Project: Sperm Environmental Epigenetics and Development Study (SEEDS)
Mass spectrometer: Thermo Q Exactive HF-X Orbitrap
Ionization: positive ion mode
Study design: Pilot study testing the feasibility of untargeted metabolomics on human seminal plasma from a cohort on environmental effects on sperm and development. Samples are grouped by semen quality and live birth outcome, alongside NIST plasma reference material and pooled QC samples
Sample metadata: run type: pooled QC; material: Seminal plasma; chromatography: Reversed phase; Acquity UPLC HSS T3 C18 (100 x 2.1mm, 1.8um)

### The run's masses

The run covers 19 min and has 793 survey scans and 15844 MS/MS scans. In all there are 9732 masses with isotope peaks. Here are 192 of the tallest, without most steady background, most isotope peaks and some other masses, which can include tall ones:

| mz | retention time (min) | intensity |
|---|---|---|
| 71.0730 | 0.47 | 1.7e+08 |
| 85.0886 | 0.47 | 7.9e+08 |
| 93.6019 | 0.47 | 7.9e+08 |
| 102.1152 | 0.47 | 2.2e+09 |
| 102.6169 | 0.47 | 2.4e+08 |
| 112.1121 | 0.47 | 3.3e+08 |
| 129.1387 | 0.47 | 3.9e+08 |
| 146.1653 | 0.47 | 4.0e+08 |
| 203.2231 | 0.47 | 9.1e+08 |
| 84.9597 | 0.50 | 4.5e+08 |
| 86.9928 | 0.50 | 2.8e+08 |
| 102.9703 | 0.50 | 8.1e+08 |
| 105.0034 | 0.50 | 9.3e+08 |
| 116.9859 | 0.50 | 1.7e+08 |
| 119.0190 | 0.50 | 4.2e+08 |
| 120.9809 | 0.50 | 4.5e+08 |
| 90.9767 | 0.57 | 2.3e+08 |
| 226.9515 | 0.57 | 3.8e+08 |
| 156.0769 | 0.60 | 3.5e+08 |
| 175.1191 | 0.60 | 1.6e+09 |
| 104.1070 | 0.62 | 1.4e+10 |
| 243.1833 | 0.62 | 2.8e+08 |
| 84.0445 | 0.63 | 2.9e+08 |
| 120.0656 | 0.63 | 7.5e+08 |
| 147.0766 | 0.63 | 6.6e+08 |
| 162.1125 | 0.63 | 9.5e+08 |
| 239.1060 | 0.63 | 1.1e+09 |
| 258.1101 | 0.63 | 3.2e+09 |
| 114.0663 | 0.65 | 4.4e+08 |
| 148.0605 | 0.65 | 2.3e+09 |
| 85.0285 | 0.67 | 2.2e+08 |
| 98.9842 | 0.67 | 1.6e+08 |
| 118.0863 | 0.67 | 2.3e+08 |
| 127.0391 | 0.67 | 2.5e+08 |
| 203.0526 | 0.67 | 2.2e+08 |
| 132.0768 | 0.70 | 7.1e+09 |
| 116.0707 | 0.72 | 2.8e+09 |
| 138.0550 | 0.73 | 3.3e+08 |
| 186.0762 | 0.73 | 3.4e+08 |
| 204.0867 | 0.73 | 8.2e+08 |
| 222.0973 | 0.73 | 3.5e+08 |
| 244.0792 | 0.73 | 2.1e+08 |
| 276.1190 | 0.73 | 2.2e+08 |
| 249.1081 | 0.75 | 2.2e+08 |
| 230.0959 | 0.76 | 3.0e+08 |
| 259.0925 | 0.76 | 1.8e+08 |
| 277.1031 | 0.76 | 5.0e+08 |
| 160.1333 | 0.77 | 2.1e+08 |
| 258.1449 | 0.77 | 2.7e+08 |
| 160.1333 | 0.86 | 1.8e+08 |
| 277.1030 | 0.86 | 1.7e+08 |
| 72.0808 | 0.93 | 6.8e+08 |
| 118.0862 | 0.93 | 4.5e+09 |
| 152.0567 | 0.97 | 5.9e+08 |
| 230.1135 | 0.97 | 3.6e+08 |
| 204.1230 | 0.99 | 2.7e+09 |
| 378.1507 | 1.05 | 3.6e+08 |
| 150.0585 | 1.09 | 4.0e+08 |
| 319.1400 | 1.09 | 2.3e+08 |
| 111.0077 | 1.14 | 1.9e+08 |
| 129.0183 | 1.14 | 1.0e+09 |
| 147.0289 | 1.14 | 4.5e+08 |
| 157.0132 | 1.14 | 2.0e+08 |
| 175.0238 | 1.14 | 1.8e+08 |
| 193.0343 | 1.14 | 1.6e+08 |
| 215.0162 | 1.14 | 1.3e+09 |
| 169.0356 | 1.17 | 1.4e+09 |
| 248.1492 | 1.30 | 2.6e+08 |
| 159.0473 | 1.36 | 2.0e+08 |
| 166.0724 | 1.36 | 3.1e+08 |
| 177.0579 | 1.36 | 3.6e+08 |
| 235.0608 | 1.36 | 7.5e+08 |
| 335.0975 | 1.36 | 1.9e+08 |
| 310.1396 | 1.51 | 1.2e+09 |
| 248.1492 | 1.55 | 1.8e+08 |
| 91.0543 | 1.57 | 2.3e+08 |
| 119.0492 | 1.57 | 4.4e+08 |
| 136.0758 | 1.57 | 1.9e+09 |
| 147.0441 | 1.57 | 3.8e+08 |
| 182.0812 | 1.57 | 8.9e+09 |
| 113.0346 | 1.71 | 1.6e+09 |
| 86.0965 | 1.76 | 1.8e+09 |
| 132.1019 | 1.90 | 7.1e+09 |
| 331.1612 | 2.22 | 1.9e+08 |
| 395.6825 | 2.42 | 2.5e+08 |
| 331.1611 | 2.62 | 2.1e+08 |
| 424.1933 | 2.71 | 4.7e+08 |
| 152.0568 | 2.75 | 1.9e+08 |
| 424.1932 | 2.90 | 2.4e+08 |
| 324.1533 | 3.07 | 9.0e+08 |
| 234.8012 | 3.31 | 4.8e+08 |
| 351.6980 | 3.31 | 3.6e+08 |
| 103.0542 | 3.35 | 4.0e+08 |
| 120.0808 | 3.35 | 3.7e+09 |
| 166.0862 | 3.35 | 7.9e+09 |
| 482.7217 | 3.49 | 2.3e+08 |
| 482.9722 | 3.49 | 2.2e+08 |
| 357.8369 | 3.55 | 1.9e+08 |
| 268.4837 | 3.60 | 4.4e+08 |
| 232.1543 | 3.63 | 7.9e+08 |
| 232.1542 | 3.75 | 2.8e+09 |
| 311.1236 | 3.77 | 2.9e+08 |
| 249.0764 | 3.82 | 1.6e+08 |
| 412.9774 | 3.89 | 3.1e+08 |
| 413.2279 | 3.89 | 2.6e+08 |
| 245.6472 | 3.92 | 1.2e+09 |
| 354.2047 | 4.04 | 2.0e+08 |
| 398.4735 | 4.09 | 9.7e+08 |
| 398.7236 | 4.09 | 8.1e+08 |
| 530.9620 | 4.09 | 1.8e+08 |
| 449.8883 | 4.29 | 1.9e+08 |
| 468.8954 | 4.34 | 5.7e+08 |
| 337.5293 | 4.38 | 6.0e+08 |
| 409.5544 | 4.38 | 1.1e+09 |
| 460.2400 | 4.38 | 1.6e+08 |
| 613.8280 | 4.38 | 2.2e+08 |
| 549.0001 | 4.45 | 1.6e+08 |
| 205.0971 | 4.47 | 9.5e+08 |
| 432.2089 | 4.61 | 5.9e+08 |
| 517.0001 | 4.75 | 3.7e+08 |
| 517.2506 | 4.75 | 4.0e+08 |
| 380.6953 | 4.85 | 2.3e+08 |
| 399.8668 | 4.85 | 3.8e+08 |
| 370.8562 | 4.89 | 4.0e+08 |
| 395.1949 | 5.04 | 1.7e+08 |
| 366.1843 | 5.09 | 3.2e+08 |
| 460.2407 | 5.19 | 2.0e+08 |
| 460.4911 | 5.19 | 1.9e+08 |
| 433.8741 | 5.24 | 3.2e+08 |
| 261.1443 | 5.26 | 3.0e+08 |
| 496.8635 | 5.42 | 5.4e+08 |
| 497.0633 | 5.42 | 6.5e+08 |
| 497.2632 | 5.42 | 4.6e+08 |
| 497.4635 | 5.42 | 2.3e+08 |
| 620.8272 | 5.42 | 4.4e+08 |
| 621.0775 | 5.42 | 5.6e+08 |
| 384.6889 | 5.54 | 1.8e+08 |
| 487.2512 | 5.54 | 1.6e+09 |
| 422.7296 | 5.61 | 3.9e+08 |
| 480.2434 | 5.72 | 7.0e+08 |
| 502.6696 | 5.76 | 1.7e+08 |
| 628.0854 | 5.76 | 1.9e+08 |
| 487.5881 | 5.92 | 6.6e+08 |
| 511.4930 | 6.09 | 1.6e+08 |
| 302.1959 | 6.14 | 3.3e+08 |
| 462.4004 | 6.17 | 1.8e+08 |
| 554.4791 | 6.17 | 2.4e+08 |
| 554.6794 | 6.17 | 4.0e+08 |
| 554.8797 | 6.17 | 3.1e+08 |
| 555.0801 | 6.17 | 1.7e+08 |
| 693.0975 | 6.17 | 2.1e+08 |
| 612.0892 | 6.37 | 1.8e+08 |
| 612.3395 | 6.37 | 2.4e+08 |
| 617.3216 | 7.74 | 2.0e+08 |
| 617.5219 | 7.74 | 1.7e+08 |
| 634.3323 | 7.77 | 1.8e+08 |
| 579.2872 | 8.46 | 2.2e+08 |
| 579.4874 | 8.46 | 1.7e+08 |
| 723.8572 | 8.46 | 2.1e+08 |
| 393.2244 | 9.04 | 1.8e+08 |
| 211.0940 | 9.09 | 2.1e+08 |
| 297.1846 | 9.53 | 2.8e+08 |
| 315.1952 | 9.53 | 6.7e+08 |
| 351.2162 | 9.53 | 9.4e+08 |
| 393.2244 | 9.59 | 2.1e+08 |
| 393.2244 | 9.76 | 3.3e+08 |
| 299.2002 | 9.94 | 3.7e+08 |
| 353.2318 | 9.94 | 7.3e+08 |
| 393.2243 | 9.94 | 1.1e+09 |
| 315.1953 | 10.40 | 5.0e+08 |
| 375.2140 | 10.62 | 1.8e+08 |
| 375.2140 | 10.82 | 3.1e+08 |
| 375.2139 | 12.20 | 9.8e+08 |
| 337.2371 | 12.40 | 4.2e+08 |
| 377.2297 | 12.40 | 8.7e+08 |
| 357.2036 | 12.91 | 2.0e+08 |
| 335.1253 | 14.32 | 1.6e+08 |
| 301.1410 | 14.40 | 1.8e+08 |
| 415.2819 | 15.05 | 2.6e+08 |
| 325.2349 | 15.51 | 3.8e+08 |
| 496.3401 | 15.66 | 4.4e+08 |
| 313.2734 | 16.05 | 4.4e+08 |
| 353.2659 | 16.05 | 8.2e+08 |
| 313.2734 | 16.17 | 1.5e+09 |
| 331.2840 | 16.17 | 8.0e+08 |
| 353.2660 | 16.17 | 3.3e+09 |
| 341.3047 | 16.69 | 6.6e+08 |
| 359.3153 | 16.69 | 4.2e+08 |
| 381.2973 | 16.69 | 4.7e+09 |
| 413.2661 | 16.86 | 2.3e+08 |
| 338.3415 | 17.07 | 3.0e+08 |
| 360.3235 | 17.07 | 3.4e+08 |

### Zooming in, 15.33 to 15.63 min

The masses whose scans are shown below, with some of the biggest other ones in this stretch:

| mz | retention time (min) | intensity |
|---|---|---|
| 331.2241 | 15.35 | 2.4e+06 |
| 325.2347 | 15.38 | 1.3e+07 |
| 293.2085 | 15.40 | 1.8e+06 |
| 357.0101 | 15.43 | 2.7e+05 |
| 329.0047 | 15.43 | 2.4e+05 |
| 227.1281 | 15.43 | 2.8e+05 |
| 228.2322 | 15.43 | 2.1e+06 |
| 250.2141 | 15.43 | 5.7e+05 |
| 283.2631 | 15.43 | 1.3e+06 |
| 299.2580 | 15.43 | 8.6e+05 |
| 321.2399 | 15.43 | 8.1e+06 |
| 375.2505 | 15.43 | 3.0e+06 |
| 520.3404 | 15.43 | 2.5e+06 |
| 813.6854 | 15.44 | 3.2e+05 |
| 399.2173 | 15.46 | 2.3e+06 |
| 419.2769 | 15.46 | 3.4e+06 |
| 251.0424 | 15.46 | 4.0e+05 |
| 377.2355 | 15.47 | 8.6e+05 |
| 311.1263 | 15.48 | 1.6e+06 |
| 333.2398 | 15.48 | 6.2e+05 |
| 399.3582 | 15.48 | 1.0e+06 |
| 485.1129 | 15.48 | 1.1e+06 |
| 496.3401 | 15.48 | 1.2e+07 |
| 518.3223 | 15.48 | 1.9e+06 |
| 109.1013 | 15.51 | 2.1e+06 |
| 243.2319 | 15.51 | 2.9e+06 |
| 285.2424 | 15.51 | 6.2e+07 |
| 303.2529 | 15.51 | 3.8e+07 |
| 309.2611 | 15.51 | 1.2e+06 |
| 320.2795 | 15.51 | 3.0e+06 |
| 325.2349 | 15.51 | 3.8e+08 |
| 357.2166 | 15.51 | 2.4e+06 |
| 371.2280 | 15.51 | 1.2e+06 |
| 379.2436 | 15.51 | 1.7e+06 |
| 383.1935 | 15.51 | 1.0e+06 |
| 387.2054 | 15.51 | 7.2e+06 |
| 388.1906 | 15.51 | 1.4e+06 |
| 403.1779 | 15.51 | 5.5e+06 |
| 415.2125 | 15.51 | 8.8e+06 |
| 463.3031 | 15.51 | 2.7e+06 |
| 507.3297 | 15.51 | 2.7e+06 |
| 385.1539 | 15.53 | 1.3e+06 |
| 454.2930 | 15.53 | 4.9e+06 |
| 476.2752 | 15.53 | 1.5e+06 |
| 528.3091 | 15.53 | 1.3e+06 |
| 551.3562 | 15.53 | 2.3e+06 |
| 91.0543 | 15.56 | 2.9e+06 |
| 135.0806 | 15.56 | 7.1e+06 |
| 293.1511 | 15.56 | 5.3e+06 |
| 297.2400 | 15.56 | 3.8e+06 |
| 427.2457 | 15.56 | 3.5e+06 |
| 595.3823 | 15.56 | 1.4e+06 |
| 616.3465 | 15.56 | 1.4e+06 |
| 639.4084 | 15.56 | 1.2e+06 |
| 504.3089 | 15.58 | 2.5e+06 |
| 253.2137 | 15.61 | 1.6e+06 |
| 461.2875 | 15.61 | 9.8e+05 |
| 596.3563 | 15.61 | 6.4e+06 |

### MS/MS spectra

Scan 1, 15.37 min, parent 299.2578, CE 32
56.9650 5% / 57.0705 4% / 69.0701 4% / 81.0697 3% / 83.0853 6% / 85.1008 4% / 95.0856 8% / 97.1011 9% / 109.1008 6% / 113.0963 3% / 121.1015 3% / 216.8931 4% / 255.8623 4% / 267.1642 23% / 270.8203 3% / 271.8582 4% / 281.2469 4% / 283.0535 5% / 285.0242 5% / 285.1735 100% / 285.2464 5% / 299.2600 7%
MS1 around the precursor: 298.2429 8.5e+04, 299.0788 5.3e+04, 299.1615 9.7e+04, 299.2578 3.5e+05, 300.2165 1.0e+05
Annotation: Composition C18H35O3+; not identified further. A better scan would help confirm this. Some main peaks are unassigned, so the spectrum may be mixed.

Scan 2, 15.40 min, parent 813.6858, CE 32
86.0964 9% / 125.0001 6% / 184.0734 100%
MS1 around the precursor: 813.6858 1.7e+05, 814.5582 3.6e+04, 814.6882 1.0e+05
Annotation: sphingomyelin; SM 42:2;O2; C47H93N2O6P; [M+H]+.
Assigned peaks: 86.0964 C5H12N+; 125.0001 C2H6O4P+; 184.0734 C5H15NO4P+

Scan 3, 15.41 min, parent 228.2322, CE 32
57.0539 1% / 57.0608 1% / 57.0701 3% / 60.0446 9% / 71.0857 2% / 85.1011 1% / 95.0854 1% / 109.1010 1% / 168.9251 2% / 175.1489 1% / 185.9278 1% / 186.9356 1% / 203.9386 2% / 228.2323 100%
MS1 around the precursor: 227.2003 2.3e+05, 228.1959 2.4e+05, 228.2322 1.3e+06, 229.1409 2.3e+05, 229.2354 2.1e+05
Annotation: Ion C14H30NO+, likely [M+H]+ of C14H29NO; structure open.
Structure candidates for C14H29NO [M+H]+, most likely first: N-dodecylacetamide, CCCCCCCCCCCCNC(C)=O: 33%; something else: 67%
Assigned peaks: 57.0701 C4H9+; 60.0446 C2H6NO+; 71.0857 C5H11+; 85.1011 C6H13+; 95.0854 C7H11+; 109.1010 C8H13+; 228.2323 C14H30NO+ precursor

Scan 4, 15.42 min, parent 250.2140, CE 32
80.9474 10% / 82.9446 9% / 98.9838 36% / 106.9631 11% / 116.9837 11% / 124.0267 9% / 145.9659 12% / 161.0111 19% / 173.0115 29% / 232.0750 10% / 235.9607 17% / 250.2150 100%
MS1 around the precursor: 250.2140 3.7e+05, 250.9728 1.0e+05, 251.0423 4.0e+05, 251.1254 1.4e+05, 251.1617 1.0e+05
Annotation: Comes out with scan 3, and together they fit one molecule, C14H29NO, as [M+H]+ there and [M+Na]+ here. That would make the ion C14H29NNaO+.

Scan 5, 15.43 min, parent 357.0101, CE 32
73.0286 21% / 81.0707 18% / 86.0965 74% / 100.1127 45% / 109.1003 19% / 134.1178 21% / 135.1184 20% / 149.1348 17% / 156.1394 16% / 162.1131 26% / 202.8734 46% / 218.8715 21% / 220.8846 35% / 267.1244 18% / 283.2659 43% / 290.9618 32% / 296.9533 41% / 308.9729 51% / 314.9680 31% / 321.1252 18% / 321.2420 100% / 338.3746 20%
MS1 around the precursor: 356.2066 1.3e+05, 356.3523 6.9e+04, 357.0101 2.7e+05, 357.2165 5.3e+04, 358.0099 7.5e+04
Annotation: Likely inorganic or metal-containing ion. A better scan would help confirm this.

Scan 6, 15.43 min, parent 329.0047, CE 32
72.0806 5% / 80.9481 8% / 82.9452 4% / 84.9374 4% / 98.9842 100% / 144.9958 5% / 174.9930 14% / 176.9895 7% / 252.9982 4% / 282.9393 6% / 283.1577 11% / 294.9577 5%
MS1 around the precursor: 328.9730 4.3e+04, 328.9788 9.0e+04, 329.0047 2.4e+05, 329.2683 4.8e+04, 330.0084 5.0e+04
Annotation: Likely inorganic or metal-containing ion.

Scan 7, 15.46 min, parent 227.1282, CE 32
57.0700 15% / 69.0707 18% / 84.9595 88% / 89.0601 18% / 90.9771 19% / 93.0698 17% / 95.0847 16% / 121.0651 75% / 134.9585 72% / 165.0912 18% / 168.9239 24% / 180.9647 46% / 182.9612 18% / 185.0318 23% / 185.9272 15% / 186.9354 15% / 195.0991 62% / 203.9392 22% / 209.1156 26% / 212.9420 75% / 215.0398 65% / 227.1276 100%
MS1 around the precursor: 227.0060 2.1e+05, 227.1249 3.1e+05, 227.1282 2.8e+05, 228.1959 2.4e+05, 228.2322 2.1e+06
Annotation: Tentative composition C12H19O4+. This spectrum alone may not be enough to confirm it. Some main peaks are unassigned, so the spectrum may be mixed. The spectrum may be mixed.

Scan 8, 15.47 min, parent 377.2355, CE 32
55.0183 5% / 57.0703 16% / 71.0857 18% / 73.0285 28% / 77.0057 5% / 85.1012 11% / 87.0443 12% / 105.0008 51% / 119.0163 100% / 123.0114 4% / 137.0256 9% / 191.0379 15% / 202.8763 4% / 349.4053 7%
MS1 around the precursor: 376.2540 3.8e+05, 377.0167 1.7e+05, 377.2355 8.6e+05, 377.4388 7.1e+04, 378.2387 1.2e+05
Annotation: Ion C19H37O5S+, likely [M+H]+ of C19H36O5S; structure open. Class: Carboxylic acids and derivatives.
Assigned peaks: 55.0183 C3H3O+; 57.0703 C4H9+; 71.0857 C5H11+; 73.0285 C3H5O2+; 77.0057 C2H5OS+; 85.1012 C6H13+; 87.0443 C4H7O2+; 105.0008 C3H5O2S+; 119.0163 C4H7O2S+; 123.0114 C3H7O3S+; 191.0379 C7H11O4S+

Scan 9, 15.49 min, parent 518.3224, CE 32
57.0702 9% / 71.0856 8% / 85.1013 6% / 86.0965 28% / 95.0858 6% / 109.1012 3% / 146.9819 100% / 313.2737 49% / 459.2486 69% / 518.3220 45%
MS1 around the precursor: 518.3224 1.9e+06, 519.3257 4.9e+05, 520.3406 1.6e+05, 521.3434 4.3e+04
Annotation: Probably LPC 16:0, C24H50NO7P, as [M+Na]+.
Assigned peaks: 57.0702 C4H9+; 71.0856 C5H11+; 85.1013 C6H13+; 86.0965 C5H12N+; 95.0858 C7H11+; 146.9819 C2H5NaO4P+; 313.2737 C19H37O3+; 459.2486 C21H41NaO7P+ loss of C3H9N; 518.3220 C24H50NNaO7P+ precursor

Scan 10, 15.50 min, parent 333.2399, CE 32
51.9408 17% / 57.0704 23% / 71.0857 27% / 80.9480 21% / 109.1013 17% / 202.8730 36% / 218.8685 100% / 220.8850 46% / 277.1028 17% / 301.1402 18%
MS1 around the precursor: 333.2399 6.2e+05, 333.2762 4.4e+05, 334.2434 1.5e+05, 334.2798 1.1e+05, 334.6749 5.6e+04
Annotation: By mass alone: 109.1013 C8H13+, 71.0857 C5H11+, 57.0704 C4H9+.

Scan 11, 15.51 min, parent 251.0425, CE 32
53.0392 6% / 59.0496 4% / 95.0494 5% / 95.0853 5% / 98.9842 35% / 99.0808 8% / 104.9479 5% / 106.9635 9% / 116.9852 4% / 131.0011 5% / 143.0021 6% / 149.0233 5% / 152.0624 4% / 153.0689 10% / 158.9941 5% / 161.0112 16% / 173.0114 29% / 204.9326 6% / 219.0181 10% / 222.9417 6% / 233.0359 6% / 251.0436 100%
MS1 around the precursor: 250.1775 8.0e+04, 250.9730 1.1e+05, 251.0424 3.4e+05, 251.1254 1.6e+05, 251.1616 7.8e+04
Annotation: Likely metal adduct ion. The spectrum may be mixed.

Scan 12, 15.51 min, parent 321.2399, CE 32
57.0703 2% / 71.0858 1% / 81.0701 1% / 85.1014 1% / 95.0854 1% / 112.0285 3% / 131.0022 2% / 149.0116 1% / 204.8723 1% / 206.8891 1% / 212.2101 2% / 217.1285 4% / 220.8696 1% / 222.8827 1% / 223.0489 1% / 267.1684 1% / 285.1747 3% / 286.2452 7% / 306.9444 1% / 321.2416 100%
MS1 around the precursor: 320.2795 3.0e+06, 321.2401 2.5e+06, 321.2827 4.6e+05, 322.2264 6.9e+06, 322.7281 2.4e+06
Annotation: Tentative composition C18H34NaO3+. A better scan would help confirm this.

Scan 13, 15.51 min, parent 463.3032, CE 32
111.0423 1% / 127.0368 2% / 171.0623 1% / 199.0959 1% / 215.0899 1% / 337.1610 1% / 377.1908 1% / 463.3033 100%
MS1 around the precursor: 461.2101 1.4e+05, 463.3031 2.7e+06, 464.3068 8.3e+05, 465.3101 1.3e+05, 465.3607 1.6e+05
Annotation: Ion C25H44NaO6+, likely [M+Na]+ of C25H44O6; structure open.
Structure candidates for C25H44O6 [M+Na]+, most likely first: CCCCCCC(C)(C)c1ccc(OCCOCCOCCOCCOCCO)cc1: 23%; CCC(C)(C)CC(C)(C)c1ccc(OCCOCCOCCOCCOCCO)cc1 (in silico): 3%; something else: 74%
Assigned peaks: 111.0423 C4H8NaO2+; 127.0368 C4H8NaO3+; 171.0623 C6H12NaO4+; 199.0959 C10H15O4+; 215.0899 C8H16NaO5+; 463.3033 C25H44NaO6+ precursor

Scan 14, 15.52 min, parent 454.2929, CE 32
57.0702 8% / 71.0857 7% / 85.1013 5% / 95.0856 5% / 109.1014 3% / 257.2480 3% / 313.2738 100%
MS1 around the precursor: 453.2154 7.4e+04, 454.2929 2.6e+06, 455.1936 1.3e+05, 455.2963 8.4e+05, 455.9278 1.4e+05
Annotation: [M+H]+ of LPE 16:0, C21H44NO7P (rule-based lipid annotation).
Assigned peaks: 57.0702 C4H9+; 71.0857 C5H11+; 85.1013 C6H13+; 95.0856 C7H11+; 313.2738 C19H37O3+

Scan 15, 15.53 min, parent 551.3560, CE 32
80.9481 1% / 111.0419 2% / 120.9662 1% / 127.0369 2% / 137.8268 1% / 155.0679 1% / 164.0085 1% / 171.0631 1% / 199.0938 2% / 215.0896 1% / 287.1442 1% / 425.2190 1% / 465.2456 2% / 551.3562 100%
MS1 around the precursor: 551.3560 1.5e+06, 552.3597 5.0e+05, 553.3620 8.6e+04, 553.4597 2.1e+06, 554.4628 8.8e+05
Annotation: Ion C29H52NaO8+, likely [M+Na]+ of C29H52O8; structure open. Class: Benzene and substituted derivatives.
Structure candidates for C29H52O8 [M+Na]+, most likely first: CCCCCCC(C)(C)c1ccc(OCCOCCOCCOCCOCCOCCOCCO)cc1: 48%; CCC(C)(C)CC(C)(C)c1ccc(OCCOCCOCCOCCOCCOCCOCCO)cc1 (in silico): 3%; something else: 49%
Assigned peaks: 111.0419 C4H8NaO2+; 127.0369 C4H8NaO3+; 155.0679 C6H12NaO3+; 164.0085 C6H5NaO4+•; 171.0631 C6H12NaO4+; 199.0938 C8H16NaO4+; 215.0896 C8H16NaO5+; 465.2456 C23H38NaO8+ loss of C6H14; 551.3562 C29H52NaO8+ precursor

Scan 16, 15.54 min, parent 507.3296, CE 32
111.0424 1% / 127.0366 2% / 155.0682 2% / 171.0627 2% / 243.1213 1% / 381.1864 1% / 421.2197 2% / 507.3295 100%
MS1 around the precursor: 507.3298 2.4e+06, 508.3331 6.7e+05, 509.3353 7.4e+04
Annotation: Ion C27H48NaO7+, likely [M+Na]+ of C27H48O7; structure open. Class: Benzene and substituted derivatives.
Structure candidates for C27H48O7 [M+Na]+, most likely first: CCCCCCC(C)(C)c1ccc(OCCOCCOCCOCCOCCOCCO)cc1: 48%; CCC(C)(C)CC(C)(C)c1ccc(OCCOCCOCCOCCOCCOCCO)cc1 (in silico): 3%; something else: 49%
Assigned peaks: 111.0424 C4H8NaO2+; 127.0366 C4H8NaO3+; 155.0682 C6H12NaO3+; 171.0627 C6H12NaO4+; 243.1213 C10H20NaO5+; 421.2197 C21H34NaO7+ loss of C6H14; 507.3295 C27H48NaO7+ precursor

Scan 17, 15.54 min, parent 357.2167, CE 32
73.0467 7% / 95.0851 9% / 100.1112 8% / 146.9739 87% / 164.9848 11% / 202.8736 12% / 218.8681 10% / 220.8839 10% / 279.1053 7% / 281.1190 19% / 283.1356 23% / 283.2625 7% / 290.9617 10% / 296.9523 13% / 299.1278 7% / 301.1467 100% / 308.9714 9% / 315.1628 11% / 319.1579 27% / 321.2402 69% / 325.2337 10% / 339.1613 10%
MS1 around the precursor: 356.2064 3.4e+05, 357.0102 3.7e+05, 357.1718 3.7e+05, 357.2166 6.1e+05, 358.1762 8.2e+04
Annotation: Tentative composition C18H35ClNaO3+. A better scan would help confirm this. Some main peaks are unassigned, so the spectrum may be mixed. The spectrum may be mixed.

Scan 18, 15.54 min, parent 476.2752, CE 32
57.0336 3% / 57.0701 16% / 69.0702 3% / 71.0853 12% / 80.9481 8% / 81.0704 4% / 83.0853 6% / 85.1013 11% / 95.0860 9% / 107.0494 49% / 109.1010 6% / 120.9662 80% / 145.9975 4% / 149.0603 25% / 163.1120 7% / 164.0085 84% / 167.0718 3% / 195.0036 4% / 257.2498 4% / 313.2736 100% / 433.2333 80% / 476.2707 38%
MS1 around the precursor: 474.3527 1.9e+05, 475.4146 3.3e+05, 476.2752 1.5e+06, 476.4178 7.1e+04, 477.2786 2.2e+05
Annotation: Appears at about the same time as scan 14, and the two masses fit one molecule, C21H44NO7P, as [M+H]+ there and [M+Na]+ here. That would make the ion C21H44NNaO7P+.
Assigned peaks: 57.0701 C4H9+; 71.0853 C5H11+; 81.0704 C6H9+; 83.0853 C6H11+; 85.1013 C6H13+; 95.0860 C7H11+; 107.0494 C7H7O+; 109.1010 C8H13+; 149.0603 C9H9O2+; 163.1120 C11H15O+; 164.0085 C2H8NNaO4P+; 195.0036 C3H9NaO6P+; 313.2736 C19H37O3+; 433.2333 C19H39NaO7P+ loss of C2H5N; 476.2707 C21H44NNaO7P+ precursor

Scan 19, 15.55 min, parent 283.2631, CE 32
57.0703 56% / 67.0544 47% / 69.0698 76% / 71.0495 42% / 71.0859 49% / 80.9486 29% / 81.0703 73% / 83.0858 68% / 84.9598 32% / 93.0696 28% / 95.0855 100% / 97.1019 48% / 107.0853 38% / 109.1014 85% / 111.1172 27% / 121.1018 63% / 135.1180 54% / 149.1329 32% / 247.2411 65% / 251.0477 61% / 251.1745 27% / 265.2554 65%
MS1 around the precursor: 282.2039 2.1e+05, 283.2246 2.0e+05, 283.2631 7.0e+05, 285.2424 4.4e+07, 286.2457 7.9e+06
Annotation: Ion C18H35O2+, likely [M+H]+ of C18H34O2; structure open.
Assigned peaks: 57.0703 C4H9+; 67.0544 C5H7+; 69.0698 C5H9+; 71.0495 C4H7O+; 71.0859 C5H11+; 81.0703 C6H9+; 83.0858 C6H11+; 93.0696 C7H9+; 95.0855 C7H11+; 97.1019 C7H13+; 107.0853 C8H11+; 109.1014 C8H13+; 111.1172 C8H15+; 121.1018 C9H13+; 149.1329 C11H17+

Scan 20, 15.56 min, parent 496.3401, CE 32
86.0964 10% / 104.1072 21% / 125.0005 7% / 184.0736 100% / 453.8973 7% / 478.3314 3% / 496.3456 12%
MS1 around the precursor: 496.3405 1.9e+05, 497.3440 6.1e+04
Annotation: Appears at about the same time as scan 9, and the two masses fit one molecule, C24H50NO7P, as [M+Na]+ there and [M+H]+ here. Fragments are those of a lysophosphatidylcholine. Mass fits LPC 16:0, C24H50NO7P, as [M+H]+.
Assigned peaks: 86.0964 C5H12N+; 104.1072 C5H14NO+; 125.0005 C2H6O4P+; 184.0736 C5H15NO4P+; 496.3456 C24H51NO7P+ precursor

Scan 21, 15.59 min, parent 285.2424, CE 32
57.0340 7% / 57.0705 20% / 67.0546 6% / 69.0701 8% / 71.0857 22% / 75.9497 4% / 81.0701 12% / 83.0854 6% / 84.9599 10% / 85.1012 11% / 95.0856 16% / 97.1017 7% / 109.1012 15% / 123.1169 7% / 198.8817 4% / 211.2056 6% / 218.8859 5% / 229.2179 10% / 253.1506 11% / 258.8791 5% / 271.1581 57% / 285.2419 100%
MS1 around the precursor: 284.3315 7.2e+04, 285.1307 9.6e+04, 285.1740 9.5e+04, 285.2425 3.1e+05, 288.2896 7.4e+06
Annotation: Composition C17H33O3+; not identified further. Class: Glycerolipids.
Assigned peaks: 57.0340 C3H5O+; 57.0705 C4H9+; 67.0546 C5H7+; 69.0701 C5H9+; 71.0857 C5H11+; 81.0701 C6H9+; 83.0854 C6H11+; 85.1012 C6H13+; 95.0856 C7H11+; 97.1017 C7H13+; 109.1012 C8H13+; 123.1169 C9H15+; 211.2056 C14H27O+ loss of C3H6O2; 285.2419 C17H33O3+ precursor

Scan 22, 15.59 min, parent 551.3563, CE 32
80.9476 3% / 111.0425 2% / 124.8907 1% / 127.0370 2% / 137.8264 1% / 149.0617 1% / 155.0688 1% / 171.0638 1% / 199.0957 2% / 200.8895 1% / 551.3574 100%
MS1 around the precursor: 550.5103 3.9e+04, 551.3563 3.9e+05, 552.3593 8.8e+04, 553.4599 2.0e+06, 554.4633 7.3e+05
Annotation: Ion C29H52NaO8+, likely [M+Na]+ of C29H52O8; structure open. Class: Benzene and substituted derivatives. A better scan would help confirm this.
Structure candidates for C29H52O8 [M+Na]+, most likely first: CCCCCCC(C)(C)c1ccc(OCCOCCOCCOCCOCCOCCOCCO)cc1: 44%; CCC(C)(C)CC(C)(C)c1ccc(OCCOCCOCCOCCOCCOCCOCCO)cc1 (in silico): 3%; something else: 53%
Assigned peaks: 111.0425 C4H8NaO2+; 127.0370 C4H8NaO3+; 155.0688 C6H12NaO3+; 171.0638 C6H12NaO4+; 199.0957 C10H15O4+; 551.3574 C29H52NaO8+ precursor

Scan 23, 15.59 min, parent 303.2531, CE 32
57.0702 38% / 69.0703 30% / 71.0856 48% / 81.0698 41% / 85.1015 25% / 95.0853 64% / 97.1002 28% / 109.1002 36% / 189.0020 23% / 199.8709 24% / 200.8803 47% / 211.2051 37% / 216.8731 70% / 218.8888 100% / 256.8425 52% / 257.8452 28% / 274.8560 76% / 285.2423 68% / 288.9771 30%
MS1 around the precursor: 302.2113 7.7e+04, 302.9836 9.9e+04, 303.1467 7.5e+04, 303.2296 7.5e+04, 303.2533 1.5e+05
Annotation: Composition C17H35O4+; not identified further. The spectrum may be mixed.

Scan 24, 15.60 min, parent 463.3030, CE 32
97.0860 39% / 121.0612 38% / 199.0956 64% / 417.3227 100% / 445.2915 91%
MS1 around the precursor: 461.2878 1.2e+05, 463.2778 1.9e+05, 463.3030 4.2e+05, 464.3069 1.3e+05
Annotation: Tentative composition C25H44NaO6+. A better scan would help confirm this.

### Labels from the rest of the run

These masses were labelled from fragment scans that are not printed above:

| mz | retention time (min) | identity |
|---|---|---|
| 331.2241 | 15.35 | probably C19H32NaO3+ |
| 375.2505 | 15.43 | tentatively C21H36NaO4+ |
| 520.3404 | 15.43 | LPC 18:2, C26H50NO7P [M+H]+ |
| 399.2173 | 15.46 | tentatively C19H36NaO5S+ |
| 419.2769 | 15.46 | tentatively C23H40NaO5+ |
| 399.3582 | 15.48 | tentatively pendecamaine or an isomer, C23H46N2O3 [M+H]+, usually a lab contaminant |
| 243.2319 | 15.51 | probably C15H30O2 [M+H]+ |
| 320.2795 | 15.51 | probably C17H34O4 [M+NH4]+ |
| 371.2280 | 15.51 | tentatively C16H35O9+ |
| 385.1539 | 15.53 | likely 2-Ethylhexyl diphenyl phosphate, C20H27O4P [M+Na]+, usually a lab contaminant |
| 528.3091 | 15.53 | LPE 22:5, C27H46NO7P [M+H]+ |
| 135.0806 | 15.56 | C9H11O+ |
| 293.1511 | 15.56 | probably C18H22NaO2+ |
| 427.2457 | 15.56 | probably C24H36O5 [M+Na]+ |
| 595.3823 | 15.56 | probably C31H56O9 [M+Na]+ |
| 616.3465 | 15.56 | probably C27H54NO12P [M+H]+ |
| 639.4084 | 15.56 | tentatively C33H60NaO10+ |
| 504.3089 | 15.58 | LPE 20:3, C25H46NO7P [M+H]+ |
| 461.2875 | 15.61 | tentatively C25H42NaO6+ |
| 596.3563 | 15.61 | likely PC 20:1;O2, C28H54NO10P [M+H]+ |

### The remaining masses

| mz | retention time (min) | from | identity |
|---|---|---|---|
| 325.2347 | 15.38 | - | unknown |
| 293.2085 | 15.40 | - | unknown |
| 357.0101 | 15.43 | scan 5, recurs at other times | probably an inorganic or metal-containing ion (perhaps background, or a peak's tail) |
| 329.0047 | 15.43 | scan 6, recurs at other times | probably an inorganic or metal-containing ion (perhaps background, or a peak's tail) |
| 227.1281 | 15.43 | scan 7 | tentatively C12H19O4+ (the spectrum may be mixed) |
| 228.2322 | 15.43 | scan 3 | probably C14H29NO [M+H]+ |
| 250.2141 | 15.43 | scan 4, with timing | probably [M+Na]+ of the molecule that gives 228.2322 (C14H29NO) |
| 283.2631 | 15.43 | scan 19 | probably C18H34O2 [M+H]+ |
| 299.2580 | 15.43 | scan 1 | probably C18H35O3+ (the spectrum may be mixed) |
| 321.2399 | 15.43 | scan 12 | tentatively C18H34NaO3+ |
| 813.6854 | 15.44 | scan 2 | SM 42:2;O2, C47H93N2O6P [M+H]+ |
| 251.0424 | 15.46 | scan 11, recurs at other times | probably a metal adduct ion (perhaps background, or a peak's tail) |
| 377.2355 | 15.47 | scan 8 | probably C19H36O5S [M+H]+ |
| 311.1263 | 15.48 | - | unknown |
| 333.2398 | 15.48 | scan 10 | unknown |
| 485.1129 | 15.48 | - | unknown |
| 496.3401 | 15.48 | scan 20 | LPC 16:0, C24H50NO7P [M+H]+ |
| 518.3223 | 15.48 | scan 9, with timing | probably [M+Na]+ of the molecule that gives 496.3401 (LPC 16:0) |
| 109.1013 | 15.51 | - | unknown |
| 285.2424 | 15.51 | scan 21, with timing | probably [M+H-H2O]+ of the molecule that gives 320.2795 (C17H34O4) |
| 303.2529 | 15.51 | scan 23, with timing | probably [M+H]+ of the molecule that gives 320.2795 (C17H34O4) |
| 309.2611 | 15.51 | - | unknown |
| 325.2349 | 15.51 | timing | probably [M+Na]+ of the molecule that gives 320.2795 (C17H34O4) |
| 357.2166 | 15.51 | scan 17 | tentatively C18H35ClNaO3+ (the spectrum may be mixed) |
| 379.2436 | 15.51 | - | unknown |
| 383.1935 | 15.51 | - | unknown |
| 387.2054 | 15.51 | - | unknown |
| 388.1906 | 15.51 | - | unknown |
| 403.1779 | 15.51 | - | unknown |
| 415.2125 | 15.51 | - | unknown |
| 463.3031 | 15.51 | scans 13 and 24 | probably C25H44O6 [M+Na]+ |
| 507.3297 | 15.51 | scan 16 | probably C27H48O7 [M+Na]+ |
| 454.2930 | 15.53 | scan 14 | LPE 16:0, C21H44NO7P [M+H]+ |
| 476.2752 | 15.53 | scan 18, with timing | probably [M+Na]+ of the molecule that gives 454.2930 (LPE 16:0) |
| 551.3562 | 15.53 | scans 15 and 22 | probably C29H52O8 [M+Na]+ |
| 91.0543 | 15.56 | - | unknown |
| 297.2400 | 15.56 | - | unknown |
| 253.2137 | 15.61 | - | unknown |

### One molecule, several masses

- At 15.43 min, 2 masses probably come from one molecule, C14H29NO: 228.2322 [M+H]+ and 250.2141 [M+Na]+.
- At 15.48 min, 2 masses probably come from one molecule, LPC 16:0 (C24H50NO7P): 496.3401 [M+H]+ and 518.3223 [M+Na]+.
- At 15.51 min, 4 masses probably come from one molecule, C17H34O4: 320.2795 [M+NH4]+, 303.2529 [M+H]+, 325.2349 [M+Na]+ and 285.2424 [M+H-H2O]+.
- At 15.53 min, 2 masses probably come from one molecule, LPE 16:0 (C21H44NO7P): 454.2930 [M+H]+ and 476.2752 [M+Na]+.